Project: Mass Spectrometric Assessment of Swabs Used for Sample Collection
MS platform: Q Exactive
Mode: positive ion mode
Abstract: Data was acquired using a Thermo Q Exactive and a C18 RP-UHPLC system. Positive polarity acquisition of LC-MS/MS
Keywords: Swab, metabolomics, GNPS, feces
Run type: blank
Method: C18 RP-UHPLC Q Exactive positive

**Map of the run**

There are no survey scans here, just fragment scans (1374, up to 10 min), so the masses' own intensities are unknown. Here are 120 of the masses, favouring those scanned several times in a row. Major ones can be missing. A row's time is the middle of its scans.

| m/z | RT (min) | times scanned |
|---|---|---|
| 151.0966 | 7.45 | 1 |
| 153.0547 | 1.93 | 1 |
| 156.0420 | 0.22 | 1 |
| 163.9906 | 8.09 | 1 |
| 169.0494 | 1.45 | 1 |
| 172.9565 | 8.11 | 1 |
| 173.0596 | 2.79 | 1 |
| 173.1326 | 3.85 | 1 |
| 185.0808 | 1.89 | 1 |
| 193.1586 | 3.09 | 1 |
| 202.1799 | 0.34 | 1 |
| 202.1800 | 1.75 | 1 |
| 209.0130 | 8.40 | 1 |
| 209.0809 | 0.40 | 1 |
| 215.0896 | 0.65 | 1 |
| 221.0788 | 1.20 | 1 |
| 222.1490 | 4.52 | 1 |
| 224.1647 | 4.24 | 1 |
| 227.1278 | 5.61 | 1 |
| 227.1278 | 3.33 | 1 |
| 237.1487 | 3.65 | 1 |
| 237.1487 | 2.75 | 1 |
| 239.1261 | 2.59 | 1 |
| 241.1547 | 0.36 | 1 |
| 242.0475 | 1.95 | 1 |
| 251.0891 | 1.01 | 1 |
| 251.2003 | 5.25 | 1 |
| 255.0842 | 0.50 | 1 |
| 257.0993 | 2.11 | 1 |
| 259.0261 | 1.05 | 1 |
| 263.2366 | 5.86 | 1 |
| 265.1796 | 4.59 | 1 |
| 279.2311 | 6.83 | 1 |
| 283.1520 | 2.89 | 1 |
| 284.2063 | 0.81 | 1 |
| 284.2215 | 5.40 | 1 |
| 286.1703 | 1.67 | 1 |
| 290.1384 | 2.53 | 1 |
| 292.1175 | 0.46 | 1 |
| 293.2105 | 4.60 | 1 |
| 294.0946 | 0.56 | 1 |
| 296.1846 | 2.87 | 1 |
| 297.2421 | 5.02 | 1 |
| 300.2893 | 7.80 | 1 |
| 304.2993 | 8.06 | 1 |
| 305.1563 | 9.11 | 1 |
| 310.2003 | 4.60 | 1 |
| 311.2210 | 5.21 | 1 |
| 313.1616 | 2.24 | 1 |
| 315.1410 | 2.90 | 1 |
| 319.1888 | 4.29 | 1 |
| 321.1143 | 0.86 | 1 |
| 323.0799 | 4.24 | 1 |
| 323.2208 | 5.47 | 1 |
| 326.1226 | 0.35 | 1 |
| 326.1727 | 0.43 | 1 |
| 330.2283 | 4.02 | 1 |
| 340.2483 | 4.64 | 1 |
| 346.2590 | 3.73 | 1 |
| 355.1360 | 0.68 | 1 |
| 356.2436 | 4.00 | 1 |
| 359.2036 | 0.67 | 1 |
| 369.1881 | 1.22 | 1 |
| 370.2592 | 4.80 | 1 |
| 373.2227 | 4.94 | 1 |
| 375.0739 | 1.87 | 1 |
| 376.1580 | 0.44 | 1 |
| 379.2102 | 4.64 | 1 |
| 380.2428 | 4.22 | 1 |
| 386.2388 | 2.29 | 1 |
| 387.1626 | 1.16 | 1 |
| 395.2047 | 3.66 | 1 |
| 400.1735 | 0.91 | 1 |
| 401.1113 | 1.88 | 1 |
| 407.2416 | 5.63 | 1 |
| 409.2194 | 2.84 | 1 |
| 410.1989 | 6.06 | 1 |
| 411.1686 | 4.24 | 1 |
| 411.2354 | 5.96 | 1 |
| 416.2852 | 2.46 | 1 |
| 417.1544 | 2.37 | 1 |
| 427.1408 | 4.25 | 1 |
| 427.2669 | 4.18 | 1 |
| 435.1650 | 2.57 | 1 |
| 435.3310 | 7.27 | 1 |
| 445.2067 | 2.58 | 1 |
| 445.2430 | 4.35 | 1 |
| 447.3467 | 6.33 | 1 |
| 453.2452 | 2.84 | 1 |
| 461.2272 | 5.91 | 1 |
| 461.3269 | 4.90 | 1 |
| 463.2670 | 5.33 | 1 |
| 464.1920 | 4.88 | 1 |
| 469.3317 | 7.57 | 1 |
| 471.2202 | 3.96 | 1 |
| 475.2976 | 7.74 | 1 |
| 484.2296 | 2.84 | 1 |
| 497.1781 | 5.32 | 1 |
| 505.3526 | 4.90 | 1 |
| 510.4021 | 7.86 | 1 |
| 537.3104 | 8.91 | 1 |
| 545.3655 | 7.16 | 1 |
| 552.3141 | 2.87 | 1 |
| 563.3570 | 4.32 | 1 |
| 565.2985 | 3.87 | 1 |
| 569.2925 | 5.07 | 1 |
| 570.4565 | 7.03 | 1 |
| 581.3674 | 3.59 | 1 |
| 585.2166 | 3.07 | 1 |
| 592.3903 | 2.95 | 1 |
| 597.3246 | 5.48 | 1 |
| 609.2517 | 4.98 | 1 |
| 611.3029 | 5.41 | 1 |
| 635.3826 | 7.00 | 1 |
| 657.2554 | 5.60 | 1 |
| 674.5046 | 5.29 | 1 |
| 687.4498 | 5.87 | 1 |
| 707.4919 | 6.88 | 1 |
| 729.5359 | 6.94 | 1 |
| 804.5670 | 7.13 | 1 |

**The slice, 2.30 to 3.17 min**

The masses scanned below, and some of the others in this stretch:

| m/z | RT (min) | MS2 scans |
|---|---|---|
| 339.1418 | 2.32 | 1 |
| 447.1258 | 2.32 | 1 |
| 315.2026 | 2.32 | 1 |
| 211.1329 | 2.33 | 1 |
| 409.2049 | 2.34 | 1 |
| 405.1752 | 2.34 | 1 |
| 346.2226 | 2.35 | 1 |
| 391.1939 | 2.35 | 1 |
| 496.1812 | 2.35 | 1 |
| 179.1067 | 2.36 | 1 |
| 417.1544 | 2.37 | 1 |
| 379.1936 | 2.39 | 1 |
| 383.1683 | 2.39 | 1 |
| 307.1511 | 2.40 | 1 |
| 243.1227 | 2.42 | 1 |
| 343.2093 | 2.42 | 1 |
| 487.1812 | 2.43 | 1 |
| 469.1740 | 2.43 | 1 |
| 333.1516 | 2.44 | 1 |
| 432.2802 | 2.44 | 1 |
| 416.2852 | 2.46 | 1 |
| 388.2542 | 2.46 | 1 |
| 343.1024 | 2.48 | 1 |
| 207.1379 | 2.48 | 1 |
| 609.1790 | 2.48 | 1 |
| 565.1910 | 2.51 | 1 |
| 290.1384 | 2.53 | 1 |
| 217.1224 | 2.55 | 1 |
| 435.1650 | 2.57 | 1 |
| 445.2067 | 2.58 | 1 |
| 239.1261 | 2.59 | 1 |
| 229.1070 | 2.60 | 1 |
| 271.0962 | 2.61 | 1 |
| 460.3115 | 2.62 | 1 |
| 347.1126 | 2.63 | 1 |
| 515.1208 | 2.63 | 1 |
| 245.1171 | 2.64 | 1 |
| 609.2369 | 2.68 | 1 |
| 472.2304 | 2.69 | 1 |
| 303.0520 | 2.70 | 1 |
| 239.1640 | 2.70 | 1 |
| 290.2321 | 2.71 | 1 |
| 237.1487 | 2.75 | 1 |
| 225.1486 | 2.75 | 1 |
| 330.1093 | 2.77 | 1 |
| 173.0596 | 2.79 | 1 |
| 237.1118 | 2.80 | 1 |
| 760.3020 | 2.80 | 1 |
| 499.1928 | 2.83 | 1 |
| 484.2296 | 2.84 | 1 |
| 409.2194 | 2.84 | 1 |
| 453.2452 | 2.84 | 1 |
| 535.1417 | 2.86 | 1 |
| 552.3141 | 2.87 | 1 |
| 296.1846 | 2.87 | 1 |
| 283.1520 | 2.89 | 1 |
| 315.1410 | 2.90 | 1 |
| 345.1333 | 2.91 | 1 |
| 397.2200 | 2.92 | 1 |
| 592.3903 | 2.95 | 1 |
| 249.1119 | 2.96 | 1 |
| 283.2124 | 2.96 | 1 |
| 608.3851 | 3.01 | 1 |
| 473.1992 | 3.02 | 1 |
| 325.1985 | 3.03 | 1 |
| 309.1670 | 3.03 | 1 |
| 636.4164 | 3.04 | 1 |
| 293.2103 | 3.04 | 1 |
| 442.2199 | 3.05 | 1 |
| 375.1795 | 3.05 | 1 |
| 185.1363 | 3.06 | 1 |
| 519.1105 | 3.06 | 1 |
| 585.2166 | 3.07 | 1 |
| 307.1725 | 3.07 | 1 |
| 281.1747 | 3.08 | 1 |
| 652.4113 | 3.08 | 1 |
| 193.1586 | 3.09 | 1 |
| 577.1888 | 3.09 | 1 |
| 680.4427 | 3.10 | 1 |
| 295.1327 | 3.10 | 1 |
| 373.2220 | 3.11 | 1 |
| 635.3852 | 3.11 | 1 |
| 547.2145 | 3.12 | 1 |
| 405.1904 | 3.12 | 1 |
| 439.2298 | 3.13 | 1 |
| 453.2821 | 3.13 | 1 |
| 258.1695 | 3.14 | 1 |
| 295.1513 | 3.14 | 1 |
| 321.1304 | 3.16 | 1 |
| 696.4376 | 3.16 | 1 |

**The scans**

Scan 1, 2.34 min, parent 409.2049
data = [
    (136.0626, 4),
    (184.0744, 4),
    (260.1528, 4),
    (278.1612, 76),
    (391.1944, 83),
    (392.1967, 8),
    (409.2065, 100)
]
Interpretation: Neutral losses: H2O to 391.1944. Ranked ion formulas (unconfirmed): C17H30N4NaO6+ 0.39. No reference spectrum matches.

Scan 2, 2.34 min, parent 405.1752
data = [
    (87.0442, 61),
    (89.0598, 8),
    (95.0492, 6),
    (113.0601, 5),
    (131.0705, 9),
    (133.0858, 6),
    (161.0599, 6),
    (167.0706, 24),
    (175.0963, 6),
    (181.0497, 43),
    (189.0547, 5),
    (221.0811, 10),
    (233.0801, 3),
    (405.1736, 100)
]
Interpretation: Small ions: 167.0706 C9H11O3+, 133.0858 C6H13O3+, 131.0705 C6H11O3+, 113.0601 C6H9O2+, 95.0492 C6H7O+, 89.0598 C4H9O2+, 87.0442 C4H7O2+. Formula: undetermined. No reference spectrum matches.

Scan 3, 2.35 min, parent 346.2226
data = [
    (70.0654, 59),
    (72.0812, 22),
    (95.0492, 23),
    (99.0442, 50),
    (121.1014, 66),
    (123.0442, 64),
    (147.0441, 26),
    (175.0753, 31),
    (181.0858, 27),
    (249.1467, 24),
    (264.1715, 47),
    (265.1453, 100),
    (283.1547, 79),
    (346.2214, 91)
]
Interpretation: Small ions: 123.0442 C7H7O2+, 121.1014 C9H13+, 99.0442 C5H7O2+, 95.0492 C6H7O+, 72.0812 C4H10N+, 70.0654 C4H8N+. Often a marker: 70.0654 (proline immonium); isomers are possible. Formula: undetermined. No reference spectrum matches.

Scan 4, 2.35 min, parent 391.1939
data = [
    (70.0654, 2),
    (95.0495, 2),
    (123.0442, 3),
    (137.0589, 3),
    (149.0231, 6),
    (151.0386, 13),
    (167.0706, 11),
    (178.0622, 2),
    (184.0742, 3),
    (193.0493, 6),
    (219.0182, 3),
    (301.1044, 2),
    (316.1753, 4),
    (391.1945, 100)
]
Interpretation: Small ions: 123.0442 C7H7O2+, 95.0495 C6H7O+, 70.0654 C4H8N+. Often a marker: 70.0654 (proline immonium); isomers are possible. Formula: undetermined. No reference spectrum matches.

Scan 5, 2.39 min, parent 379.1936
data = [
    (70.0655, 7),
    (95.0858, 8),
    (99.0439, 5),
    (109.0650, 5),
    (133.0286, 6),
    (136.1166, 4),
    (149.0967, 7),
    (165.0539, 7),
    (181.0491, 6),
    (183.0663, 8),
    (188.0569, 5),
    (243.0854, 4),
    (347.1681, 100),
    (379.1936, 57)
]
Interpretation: C15H32NaO9+; most likely C15H32O9 as [M+Na]+. No structure assigned. This ion alone may not settle the call. Estimated probability 0.77.
Peak assignments: m/z 95.0858 C7H11+ | m/z 99.0439 C5H7O2+ | m/z 109.0650 C7H9O+ | m/z 133.0286 C8H5O2+ | m/z 149.0967 C10H13O+ | m/z 165.0539 C9H9O3+ | m/z 181.0491 C9H9O4+ | m/z 183.0663 C9H11O4+ | m/z 347.1681 C14H28NaO8+ loss of CH4O | m/z 379.1936 precursor

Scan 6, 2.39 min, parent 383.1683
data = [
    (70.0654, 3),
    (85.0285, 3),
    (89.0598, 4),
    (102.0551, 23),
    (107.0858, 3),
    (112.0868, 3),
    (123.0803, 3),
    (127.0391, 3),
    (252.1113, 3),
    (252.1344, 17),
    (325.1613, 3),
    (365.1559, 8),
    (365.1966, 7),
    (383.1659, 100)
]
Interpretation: Small ions: 127.0391 C6H7O3+, 123.0803 C8H11O+, 112.0868 C5H10N3+, 107.0858 C8H11+, 102.0551 C4H8NO2+, 89.0598 C4H9O2+, 85.0285 C4H5O2+, 70.0654 C4H8N+. Often a marker: 89.0598 (polyethylene glycol unit); isomers are possible. Formula: undetermined. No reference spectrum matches.

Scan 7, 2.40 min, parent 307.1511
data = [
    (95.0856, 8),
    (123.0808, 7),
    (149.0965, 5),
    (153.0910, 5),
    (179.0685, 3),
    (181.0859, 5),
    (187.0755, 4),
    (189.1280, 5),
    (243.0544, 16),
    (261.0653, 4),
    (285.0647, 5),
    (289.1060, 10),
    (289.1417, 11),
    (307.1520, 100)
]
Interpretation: Ion formula probably C15H24NaO5+. This scan alone may not settle the call. Estimated probability 0.89.
Peak assignments: m/z 95.0856 C7H11+ | m/z 123.0808 C8H11O+ | m/z 149.0965 C10H13O+ | m/z 153.0910 C9H13O2+ | m/z 179.0685 C8H12NaO3+ | m/z 181.0859 C10H13O3+ | m/z 187.0755 C12H11O2+ | m/z 189.1280 C13H17O+ | m/z 289.1417 C15H22NaO4+ loss of H2O | m/z 307.1520 precursor

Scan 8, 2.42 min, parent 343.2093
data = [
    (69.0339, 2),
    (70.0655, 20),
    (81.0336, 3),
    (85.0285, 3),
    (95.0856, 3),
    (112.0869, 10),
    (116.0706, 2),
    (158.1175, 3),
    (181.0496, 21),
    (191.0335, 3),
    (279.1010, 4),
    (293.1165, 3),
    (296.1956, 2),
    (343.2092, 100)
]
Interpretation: Small ions: 158.1175 C8H16NO2+, 116.0706 C5H10NO2+, 112.0869 C5H10N3+, 95.0856 C7H11+, 85.0285 C4H5O2+, 81.0336 C5H5O+, 70.0655 C4H8N+, 69.0339 C4H5O+. Often a marker: 70.0655 (proline immonium); isomers are possible. Formula: undetermined. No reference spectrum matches.

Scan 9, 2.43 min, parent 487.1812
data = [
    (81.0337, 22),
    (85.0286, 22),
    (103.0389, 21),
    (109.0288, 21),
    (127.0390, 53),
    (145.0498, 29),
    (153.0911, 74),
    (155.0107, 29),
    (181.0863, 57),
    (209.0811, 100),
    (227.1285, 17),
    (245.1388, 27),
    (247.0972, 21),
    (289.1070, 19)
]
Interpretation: Composition C22H31O12+; not identified further. This scan alone may not settle the call. Estimated probability 0.93.
Peak assignments: m/z 81.0337 C5H5O+ | m/z 85.0286 C4H5O2+ | m/z 103.0389 C4H7O3+ | m/z 109.0288 C6H5O2+ | m/z 127.0390 C6H7O3+ | m/z 145.0498 C6H9O4+ | m/z 153.0911 C9H13O2+ | m/z 181.0863 C10H13O3+ | m/z 209.0811 C11H13O4+ | m/z 227.1285 C12H19O4+ | m/z 245.1388 C12H21O5+ | m/z 247.0972 C14H15O4+ | m/z 289.1070 C16H17O5+

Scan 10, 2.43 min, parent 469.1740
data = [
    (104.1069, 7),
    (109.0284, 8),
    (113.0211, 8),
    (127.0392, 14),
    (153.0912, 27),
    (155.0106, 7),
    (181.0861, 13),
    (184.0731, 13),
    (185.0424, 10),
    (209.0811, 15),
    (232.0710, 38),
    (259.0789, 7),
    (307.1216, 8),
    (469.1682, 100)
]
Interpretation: Neutral losses: C6H10O5 to 307.1216. Small ions: 127.0392 C6H7O3+, 109.0284 C6H5O2+, 104.1069 C5H14NO+. Often a marker: 104.1069 (choline); isomers are possible. Formula: undetermined. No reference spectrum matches.

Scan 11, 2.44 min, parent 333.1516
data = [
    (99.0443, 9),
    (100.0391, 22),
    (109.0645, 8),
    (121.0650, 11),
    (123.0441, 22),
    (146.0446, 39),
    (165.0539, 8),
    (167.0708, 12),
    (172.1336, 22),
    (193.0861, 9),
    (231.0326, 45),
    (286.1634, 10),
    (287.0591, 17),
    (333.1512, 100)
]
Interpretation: Small ions: 167.0708 C9H11O3+, 123.0441 C7H7O2+, 121.0650 C8H9O+, 100.0391 C4H6NO2+, 99.0443 C5H7O2+. Formula: undetermined. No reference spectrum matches.

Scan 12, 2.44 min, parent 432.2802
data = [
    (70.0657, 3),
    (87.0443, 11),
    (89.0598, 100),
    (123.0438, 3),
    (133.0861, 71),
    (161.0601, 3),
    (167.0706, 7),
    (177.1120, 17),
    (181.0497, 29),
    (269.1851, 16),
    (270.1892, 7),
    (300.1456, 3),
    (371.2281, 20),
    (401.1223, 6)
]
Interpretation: Likely Nonaethylene glycol, OCCOCCOCCOCCOCCOCCOCCOCCOCCO (C18H38O10, [M+NH4]+). Estimated probability 0.83. Class: Organooxygen compounds.
Peak assignments: m/z 87.0443 C4H7O2+ | m/z 89.0598 C4H9O2+ (*CCOCCO) | m/z 133.0861 C6H13O3+ (*CCOCCOCCO) | m/z 167.0706 C9H11O3+ | m/z 177.1120 C8H17O4+ (*CCOCCOCCOCCO) | m/z 181.0497 C9H9O4+ | m/z 371.2281 C16H35O9+ (*OCCOCCOCCOCCOCCOCCOCCOCCO)
Chance of each structure for C18H38O10 [M+NH4]+: 83% Nonaethylene glycol, OCCOCCOCCOCCOCCOCCOCCOCCOCCO | 17% not listed

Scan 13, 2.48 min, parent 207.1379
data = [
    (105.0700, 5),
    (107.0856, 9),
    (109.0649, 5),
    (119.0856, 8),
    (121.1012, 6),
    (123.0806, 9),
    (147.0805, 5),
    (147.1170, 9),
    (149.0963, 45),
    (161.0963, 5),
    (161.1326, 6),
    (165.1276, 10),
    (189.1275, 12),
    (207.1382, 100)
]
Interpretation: C13H19O2+; most likely C13H18O2 as [M+H]+. No structure assigned. Estimated probability 0.79.
Peak assignments: m/z 105.0700 C8H9+ | m/z 107.0856 C8H11+ | m/z 109.0649 C7H9O+ loss of C6H10O | m/z 119.0856 C9H11+ loss of C4H8O2 | m/z 121.1012 C9H13+ loss of C4H6O2 | m/z 123.0806 C8H11O+ loss of C5H8O | m/z 147.0805 C10H11O+ loss of C3H8O | m/z 147.1170 C11H15+ loss of C2H4O2 | m/z 149.0963 C10H13O+ loss of C3H6O | m/z 161.0963 C11H13O+ loss of C2H6O | m/z 161.1326 C12H17+ loss of CH2O2 | m/z 165.1276 C11H17O+ loss of C2H2O | m/z 189.1275 C13H17O+ loss of H2O | m/z 207.1382 precursor
Chance of each structure for C13H18O2 [M+H]+: 7% 4-Oxo-b-ionone, CC(=O)C=CC1=C(C)C(=O)CCC1(C)C | 6% CC1=CCC2(O1)C(C)=CC(=O)CC2(C)C | 5% 3,5,5-trimethyl-4-[(E)-3-oxobut-1-enyl]cyclohex-3-en-1-one, CC(=O)C=CC1=C(C)CC(=O)CC1(C)C | 82% not listed

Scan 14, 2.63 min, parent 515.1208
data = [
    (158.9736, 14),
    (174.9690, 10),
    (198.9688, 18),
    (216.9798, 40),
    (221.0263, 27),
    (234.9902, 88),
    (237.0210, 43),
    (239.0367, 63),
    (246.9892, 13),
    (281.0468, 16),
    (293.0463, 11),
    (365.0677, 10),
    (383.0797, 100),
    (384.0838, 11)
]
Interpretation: Neutral losses: C5H8O4 to 383.0797. Formula: undetermined. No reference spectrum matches.

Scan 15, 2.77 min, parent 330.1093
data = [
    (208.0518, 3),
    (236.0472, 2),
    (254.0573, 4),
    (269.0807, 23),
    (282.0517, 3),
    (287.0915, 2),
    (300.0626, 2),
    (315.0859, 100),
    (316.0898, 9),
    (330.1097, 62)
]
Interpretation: Reads as metal adduct ion. Estimated probability 0.59.

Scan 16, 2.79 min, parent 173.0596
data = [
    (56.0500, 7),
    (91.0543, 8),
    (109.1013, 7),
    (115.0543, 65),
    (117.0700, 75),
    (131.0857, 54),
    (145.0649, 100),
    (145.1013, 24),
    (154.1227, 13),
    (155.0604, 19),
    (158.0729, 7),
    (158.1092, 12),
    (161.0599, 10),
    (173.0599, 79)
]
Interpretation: Composition C11H9O2+; not identified further. This scan alone may not settle the call. Estimated probability 0.98.
Peak assignments: m/z 91.0543 C7H7+ loss of C4H2O2 | m/z 115.0543 C9H7+ loss of C2H2O2 | m/z 117.0700 C9H9+ loss of C2O2 | m/z 145.0649 C10H9O+ loss of CO | m/z 173.0599 precursor

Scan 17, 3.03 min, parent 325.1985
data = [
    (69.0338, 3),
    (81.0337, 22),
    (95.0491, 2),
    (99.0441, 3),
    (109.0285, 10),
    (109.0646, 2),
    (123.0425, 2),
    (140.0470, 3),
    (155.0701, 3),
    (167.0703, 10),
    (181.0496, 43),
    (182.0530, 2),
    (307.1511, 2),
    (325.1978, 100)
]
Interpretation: Small ions: 109.0285 C6H5O2+, 99.0441 C5H7O2+, 81.0337 C5H5O+, 69.0338 C4H5O+. Formula: undetermined. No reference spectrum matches.

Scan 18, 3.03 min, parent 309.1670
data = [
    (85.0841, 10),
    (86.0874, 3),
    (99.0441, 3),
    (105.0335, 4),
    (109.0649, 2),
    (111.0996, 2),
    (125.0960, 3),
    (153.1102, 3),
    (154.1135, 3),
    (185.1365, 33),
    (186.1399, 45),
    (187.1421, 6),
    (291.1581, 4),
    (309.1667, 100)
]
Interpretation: Ion formula probably C15H26NaO5+. This spectrum alone may not be enough to confirm it. Estimated probability 0.70.
Peak assignments: m/z 99.0441 C5H7O2+ | m/z 105.0335 C7H5O+ | m/z 109.0649 C7H9O+ | m/z 125.0960 C8H13O+ | m/z 186.1399 C14H18+• | m/z 291.1581 C15H24NaO4+ loss of H2O | m/z 309.1667 precursor

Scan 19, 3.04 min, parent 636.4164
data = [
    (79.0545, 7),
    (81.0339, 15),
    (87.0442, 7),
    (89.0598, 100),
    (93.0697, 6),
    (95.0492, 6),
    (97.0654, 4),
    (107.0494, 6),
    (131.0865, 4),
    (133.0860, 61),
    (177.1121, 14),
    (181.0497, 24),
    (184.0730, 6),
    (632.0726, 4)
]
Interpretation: Ion formula probably C28H62NO14+. Estimated probability 0.54.
Peak assignments: m/z 79.0545 C6H7+ | m/z 81.0339 C5H5O+ | m/z 87.0442 C4H7O2+ | m/z 89.0598 C4H9O2+ | m/z 93.0697 C7H9+ | m/z 95.0492 C6H7O+ | m/z 97.0654 C6H9O+ | m/z 107.0494 C7H7O+ | m/z 131.0865 C10H11+ | m/z 133.0860 C6H13O3+ | m/z 177.1121 C8H17O4+ | m/z 181.0497 C9H9O4+
Chance of each structure for C28H58O14 [M+NH4]+: 14% OCCOCCOCCOCCOCCOCCOCCCCOCCOCCOCCOCCOCCOCCO (in silico) | 86% not listed

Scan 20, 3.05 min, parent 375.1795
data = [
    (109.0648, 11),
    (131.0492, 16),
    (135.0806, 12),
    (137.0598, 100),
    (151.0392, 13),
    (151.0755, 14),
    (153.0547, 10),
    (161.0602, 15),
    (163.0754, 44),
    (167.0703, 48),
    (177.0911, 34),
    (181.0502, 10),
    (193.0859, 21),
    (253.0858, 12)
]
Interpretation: Composition C21H27O6+; not identified further. Estimated probability 1.00.
Peak assignments: m/z 109.0648 C7H9O+ | m/z 131.0492 C9H7O+ | m/z 135.0806 C9H11O+ | m/z 137.0598 C8H9O2+ | m/z 151.0392 C8H7O3+ | m/z 151.0755 C9H11O2+ | m/z 153.0547 C8H9O3+ | m/z 161.0602 C10H9O2+ | m/z 163.0754 C10H11O2+ | m/z 167.0703 C9H11O3+ | m/z 177.0911 C11H13O2+ | m/z 181.0502 C9H9O4+ | m/z 193.0859 C11H13O3+
Chance of each structure: 18% COc1cc(CC(CO)C(CO)Cc2cc(OC)c(O)c(OC)c2)ccc1O as [M+H-H2O]+ | 4% COc1cc(CC2COCC2Cc2cc(OC)c(O)c(OC)c2)ccc1O as [M+H]+ (in silico) | 78% not listed

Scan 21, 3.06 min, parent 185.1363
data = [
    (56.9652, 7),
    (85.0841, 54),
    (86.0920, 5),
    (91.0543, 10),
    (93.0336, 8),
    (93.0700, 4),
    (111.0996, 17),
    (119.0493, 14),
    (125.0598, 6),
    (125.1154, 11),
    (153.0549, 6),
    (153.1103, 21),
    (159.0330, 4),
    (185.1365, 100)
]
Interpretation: Neutral losses: CH4O to 153.1103, C2H4O2 to 125.1154. Formula: undetermined. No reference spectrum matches.

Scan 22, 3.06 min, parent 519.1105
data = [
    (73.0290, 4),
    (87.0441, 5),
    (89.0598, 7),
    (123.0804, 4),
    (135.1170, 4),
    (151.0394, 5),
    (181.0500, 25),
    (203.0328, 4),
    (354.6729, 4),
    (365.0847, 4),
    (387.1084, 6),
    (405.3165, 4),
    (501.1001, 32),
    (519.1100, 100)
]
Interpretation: [M+Na]+ of C22H24O13; a weak lead is COc1cc(C(=O)OCC2OC(Oc3ccc(O)c(C(=O)O)c3)C(O)C(O)C2O)cc(OC)c1O or something close to it. Estimated probability 0.65. Class: Tannins.
Peak assignments: m/z 73.0290 C3H5O2+ | m/z 87.0441 C4H7O2+ | m/z 89.0598 C4H9O2+ | m/z 123.0804 C8H11O+ | m/z 135.1170 C10H15+ | m/z 151.0394 C8H7O3+ | m/z 181.0500 C9H9O4+ | m/z 365.0847 C15H18NaO9+ | m/z 387.1084 C20H19O8+ | m/z 501.1001 C22H22NaO12+ loss of H2O | m/z 519.1100 precursor

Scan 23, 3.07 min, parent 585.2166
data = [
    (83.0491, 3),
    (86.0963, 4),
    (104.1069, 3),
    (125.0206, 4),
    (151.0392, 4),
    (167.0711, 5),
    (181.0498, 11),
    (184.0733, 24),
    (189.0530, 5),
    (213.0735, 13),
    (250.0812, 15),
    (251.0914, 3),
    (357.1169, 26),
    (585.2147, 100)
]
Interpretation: Small ions: 104.1069 C5H14NO+, 86.0963 C5H12N+, 83.0491 C5H7O+. Formula: undetermined. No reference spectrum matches.

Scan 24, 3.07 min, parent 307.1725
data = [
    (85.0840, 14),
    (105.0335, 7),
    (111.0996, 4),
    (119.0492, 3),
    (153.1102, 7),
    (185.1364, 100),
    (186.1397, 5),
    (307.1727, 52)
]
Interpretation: Ranked ion formulas (unconfirmed): C18H27O2S+ 0.54. If right, neutral C18H26O2S, [M+H]+. Under C18H27O2S+: assigned product ions: 185.1364 C11H21S+, 105.0335 C7H5O+. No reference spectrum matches.

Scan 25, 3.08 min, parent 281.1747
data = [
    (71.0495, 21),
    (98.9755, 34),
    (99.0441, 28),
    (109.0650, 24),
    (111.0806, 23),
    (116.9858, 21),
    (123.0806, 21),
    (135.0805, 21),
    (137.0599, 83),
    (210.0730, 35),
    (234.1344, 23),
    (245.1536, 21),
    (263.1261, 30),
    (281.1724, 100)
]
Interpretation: Composition C16H25O4+; not identified further. Estimated probability 0.98.
Peak assignments: m/z 71.0495 C4H7O+ | m/z 99.0441 C5H7O2+ | m/z 109.0650 C7H9O+ | m/z 111.0806 C7H11O+ | m/z 123.0806 C8H11O+ | m/z 135.0805 C9H11O+ | m/z 137.0599 C8H9O2+ | m/z 245.1536 C16H21O2+ loss of 2 H2O | m/z 281.1724 precursor

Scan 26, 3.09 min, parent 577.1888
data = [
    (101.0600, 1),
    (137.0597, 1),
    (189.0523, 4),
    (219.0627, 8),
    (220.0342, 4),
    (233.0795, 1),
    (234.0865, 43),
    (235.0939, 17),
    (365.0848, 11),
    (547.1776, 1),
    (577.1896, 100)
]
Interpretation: C26H34NaO13+; most likely C26H34O13 as [M+Na]+. No structure assigned. Estimated probability 0.98. Class: Tannins.
Peak assignments: m/z 189.0523 C9H10NaO3+ | m/z 219.0627 C10H12NaO4+ | m/z 234.0865 C11H15NaO4+• | m/z 235.0939 C11H16NaO4+ | m/z 365.0848 C15H18NaO9+ | m/z 577.1896 precursor
Chance of each structure for C26H34O13 [M+Na]+: 20% COc1cc(C(=O)OCC2OC(Oc3c(OC)cc(CCCO)cc3OC)C(O)C(O)C2O)cc(OC)c1O (in silico) | 80% not listed

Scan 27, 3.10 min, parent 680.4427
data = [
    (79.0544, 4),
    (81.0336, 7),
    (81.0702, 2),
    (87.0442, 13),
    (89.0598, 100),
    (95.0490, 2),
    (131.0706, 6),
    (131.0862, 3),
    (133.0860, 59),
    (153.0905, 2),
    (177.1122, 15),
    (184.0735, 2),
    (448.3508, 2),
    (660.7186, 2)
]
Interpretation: C30H66NO15+; most likely C30H62O15 as [M+NH4]+. No structure assigned. Estimated probability 0.86. Class: Organooxygen compounds.
Peak assignments: m/z 81.0336 C5H5O+ | m/z 87.0442 C4H7O2+ | m/z 89.0598 C4H9O2+ | m/z 131.0706 C6H11O3+ | m/z 133.0860 C6H13O3+ | m/z 177.1122 C8H17O4+
Chance of each structure for C30H62O15 [M+NH4]+: 43% CCOCCOCCOCCOCCOCCOCCOCCOCCOCCOCCOCCOCCOCCOCCO | 17% OCCOCCOCCOCCOCCOCCOCCCCOCCOCCOCCOCCOCCOCCOCCO | 40% not listed

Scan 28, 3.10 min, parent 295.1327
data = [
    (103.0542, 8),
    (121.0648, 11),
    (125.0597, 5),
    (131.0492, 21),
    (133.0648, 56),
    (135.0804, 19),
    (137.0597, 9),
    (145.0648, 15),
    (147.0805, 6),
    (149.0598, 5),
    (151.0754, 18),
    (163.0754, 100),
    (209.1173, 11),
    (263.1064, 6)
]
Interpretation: Composition C19H19O3+; not identified further. Estimated probability 0.99.
Peak assignments: m/z 103.0542 C8H7+ | m/z 121.0648 C8H9O+ | m/z 125.0597 C7H9O2+ | m/z 131.0492 C9H7O+ | m/z 133.0648 C9H9O+ | m/z 135.0804 C9H11O+ | m/z 137.0597 C8H9O2+ | m/z 145.0648 C10H9O+ | m/z 147.0805 C10H11O+ | m/z 149.0598 C9H9O2+ | m/z 151.0754 C9H11O2+ | m/z 163.0754 C10H11O2+ | m/z 263.1064 C18H15O2+ loss of CH4O

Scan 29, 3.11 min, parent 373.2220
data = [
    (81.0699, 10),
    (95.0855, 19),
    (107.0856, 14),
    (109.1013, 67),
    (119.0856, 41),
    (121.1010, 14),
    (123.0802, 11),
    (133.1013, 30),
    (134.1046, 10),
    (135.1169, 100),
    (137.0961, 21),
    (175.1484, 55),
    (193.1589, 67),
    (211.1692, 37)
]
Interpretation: C19H33O7+; most likely C19H32O7 as [M+H]+. No structure assigned. Estimated probability 0.97. Class: Fatty Acyls.
Peak assignments: m/z 81.0699 C6H9+ | m/z 95.0855 C7H11+ | m/z 107.0856 C8H11+ | m/z 109.1013 C8H13+ | m/z 119.0856 C9H11+ | m/z 121.1010 C9H13+ | m/z 123.0802 C8H11O+ | m/z 133.1013 C10H13+ | m/z 135.1169 C10H15+ | m/z 137.0961 C9H13O+ | m/z 175.1484 C13H19+ | m/z 193.1589 C13H21O+ | m/z 211.1692 C13H23O2+
Chance of each structure for C19H32O7 [M+H]+: 12% CC1=CC(=O)CC(C)(C)C1CCC(C)OC1OC(CO)C(O)C(O)C1O | 88% not listed

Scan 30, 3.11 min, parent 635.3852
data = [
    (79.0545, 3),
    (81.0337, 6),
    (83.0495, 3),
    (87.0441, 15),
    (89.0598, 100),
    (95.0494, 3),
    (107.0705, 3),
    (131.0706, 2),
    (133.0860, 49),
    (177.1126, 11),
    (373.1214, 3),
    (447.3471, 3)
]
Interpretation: [M+H]+ of C28H58O15; probably HO-PEG14-OH, OCCOCCOCCOCCOCCOCCOCCOCCOCCOCCOCCOCCOCCOCCO or a near isomer. Estimated probability 0.80. Class: Organooxygen compounds.
Peak assignments: m/z 81.0337 C5H5O+ | m/z 87.0441 C4H7O2+ | m/z 89.0598 C4H9O2+ | m/z 133.0860 C6H13O3+ | m/z 177.1126 C8H17O4+
Chance of each structure for C28H58O15 [M+H]+: 41% HO-PEG14-OH, OCCOCCOCCOCCOCCOCCOCCOCCOCCOCCOCCOCCOCCOCCO | 59% not listed

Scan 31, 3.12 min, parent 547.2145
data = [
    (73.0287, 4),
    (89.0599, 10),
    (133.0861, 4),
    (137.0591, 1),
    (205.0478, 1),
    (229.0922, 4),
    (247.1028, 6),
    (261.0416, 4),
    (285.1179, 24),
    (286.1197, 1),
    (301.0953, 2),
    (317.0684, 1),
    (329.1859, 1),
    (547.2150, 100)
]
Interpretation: Ion formula probably C26H36NaO11+. Estimated probability 0.53.
Peak assignments: m/z 73.0287 C3H5O2+ | m/z 89.0599 C4H9O2+ | m/z 133.0861 C6H13O3+ | m/z 137.0591 C8H9O2+ | m/z 205.0478 C9H10NaO4+ | m/z 229.0922 C7H17O8+ | m/z 285.1179 C10H21O9+ | m/z 547.2150 precursor

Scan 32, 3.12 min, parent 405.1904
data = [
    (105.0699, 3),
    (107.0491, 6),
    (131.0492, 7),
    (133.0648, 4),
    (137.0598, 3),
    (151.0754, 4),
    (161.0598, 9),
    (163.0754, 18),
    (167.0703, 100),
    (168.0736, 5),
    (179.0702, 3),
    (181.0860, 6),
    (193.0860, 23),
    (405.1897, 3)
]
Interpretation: Composition C22H29O7+; not identified further. Estimated probability 1.00.
Peak assignments: m/z 107.0491 C7H7O+ | m/z 131.0492 C9H7O+ | m/z 133.0648 C9H9O+ | m/z 161.0598 C10H9O2+ | m/z 163.0754 C10H11O2+ | m/z 167.0703 C9H11O3+ | m/z 181.0860 C10H13O3+ | m/z 193.0860 C11H13O3+ | m/z 405.1897 precursor

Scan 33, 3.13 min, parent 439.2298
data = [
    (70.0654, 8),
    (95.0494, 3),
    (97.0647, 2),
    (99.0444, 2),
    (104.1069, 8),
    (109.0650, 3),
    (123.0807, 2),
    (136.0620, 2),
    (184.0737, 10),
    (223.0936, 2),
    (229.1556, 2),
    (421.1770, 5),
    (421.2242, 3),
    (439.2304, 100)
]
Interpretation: Small ions: 136.0620 C5H6N5+, 123.0807 C8H11O+, 109.0650 C7H9O+, 104.1069 C5H14NO+, 99.0444 C5H7O2+, 97.0647 C6H9O+, 95.0494 C6H7O+, 70.0654 C4H8N+. Often a marker: 136.0620 (protonated adenine), 104.1069 (choline), 70.0654 (proline immonium); isomers are possible. Formula: undetermined. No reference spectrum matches.

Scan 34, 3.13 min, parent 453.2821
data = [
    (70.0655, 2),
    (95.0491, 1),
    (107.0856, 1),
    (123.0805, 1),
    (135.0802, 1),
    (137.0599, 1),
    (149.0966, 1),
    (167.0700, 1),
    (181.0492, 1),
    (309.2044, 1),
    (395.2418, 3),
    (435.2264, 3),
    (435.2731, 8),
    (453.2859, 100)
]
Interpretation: Neutral losses: H2O to 435.2731. Small ions: 149.0966 C10H13O+, 123.0805 C8H11O+, 107.0856 C8H11+, 95.0491 C6H7O+, 70.0655 C4H8N+. Often a marker: 70.0655 (proline immonium); isomers are possible. Formula: undetermined. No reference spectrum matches.

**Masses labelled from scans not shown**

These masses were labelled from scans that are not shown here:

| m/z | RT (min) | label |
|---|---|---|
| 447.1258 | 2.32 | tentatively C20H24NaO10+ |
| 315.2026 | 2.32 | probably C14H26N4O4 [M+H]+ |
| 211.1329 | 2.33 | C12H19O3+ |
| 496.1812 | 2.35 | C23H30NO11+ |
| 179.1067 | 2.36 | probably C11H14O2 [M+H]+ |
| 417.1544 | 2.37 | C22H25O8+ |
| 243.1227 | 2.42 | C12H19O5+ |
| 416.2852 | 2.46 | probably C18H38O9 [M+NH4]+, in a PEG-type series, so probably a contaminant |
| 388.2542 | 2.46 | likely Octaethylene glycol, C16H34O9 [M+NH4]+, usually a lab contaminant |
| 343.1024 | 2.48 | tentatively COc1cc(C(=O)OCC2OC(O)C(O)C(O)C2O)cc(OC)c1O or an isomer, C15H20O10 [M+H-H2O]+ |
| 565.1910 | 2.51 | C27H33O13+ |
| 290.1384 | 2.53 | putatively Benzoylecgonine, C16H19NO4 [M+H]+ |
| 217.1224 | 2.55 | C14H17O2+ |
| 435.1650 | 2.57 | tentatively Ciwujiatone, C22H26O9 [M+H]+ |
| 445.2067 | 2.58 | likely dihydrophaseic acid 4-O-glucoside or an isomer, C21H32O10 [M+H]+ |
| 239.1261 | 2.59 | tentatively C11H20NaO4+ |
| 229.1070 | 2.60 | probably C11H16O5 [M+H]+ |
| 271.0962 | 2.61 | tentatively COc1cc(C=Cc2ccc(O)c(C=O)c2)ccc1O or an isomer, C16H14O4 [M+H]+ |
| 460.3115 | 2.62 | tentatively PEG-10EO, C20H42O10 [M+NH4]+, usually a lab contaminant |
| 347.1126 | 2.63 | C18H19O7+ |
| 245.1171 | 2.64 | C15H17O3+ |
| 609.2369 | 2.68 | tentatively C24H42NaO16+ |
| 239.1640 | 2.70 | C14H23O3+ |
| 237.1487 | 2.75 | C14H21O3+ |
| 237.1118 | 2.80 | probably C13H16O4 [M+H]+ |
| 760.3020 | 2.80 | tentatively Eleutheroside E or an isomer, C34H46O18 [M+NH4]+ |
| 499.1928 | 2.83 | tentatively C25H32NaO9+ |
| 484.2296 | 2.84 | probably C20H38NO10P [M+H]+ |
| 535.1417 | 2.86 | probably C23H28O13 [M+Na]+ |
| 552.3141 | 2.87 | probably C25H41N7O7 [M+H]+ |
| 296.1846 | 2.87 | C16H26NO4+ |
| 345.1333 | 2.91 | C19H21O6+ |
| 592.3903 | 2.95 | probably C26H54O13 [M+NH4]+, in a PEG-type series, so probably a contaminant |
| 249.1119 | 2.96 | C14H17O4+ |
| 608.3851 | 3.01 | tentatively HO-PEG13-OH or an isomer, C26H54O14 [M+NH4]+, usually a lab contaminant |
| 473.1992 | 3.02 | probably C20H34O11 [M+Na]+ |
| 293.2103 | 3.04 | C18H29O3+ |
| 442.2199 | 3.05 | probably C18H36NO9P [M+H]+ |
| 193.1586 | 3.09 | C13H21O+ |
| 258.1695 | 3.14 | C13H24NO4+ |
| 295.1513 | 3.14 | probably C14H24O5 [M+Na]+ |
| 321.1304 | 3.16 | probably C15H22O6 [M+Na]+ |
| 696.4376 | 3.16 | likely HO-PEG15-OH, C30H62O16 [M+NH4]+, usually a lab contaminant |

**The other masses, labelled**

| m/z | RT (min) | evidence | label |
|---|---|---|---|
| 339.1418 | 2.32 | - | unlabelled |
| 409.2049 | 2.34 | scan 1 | unlabelled |
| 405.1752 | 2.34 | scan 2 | unlabelled |
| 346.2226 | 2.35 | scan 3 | unlabelled |
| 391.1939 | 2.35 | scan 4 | unlabelled |
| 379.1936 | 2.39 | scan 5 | probably C15H32O9 [M+Na]+ |
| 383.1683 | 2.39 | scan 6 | unlabelled |
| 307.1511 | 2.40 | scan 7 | tentatively C15H24NaO5+ |
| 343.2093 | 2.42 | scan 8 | unlabelled |
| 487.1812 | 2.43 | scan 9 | probably C22H31O12+ |
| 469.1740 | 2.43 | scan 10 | unlabelled |
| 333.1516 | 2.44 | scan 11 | unlabelled |
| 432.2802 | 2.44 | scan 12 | likely Nonaethylene glycol, C18H38O10 [M+NH4]+, usually a lab contaminant |
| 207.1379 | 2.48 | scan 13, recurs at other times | probably C13H18O2 [M+H]+ (perhaps background, or a peak's tail) |
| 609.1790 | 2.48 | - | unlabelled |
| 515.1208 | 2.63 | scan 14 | unlabelled |
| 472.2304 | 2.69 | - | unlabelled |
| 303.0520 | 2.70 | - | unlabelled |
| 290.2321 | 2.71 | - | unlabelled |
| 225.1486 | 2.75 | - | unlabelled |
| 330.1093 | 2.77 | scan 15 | probably a metal adduct ion |
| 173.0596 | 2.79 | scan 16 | probably C11H9O2+ |
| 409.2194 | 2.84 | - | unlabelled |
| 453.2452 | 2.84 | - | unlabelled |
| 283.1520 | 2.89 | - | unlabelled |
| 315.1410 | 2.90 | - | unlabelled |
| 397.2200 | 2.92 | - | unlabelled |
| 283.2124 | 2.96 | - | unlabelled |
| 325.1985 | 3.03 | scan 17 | unlabelled |
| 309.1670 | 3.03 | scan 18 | tentatively C15H26NaO5+ |
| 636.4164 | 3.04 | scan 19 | tentatively C28H62NO14+, in a PEG-type series, so probably a contaminant |
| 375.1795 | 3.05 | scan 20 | C21H27O6+ |
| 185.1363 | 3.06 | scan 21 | unlabelled |
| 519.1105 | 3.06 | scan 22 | tentatively COc1cc(C(=O)OCC2OC(Oc3ccc(O)c(C(=O)O)c3)C(O)C(O)C2O)cc(OC)c1O or an isomer, C22H24O13 [M+Na]+ |
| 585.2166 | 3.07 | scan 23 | unlabelled |
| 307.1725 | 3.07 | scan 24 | unlabelled |
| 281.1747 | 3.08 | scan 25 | C16H25O4+ |
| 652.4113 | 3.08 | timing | probably [M+NH4]+ of the molecule that gives 635.3852 (likely HO-PEG14-OH or an isomer), usually a lab contaminant |
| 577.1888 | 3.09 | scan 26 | probably C26H34O13 [M+Na]+ |
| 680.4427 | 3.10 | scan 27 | probably C30H62O15 [M+NH4]+, in a PEG-type series, so probably a contaminant |
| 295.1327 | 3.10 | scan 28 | C19H19O3+ |
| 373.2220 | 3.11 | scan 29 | probably C19H32O7 [M+H]+ |
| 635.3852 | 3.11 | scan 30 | likely HO-PEG14-OH or an isomer, C28H58O15 [M+H]+, usually a lab contaminant |
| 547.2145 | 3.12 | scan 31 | tentatively C26H36NaO11+ |
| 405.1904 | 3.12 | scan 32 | C22H29O7+ |
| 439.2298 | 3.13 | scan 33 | unlabelled |
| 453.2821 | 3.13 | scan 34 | unlabelled |

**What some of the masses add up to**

- At 3.11 min, 2 masses probably come from one molecule, likely HO-PEG14-OH or an isomer (C28H58O15), usually a lab contaminant: 635.3852 [M+H]+ and 652.4113 [M+NH4]+.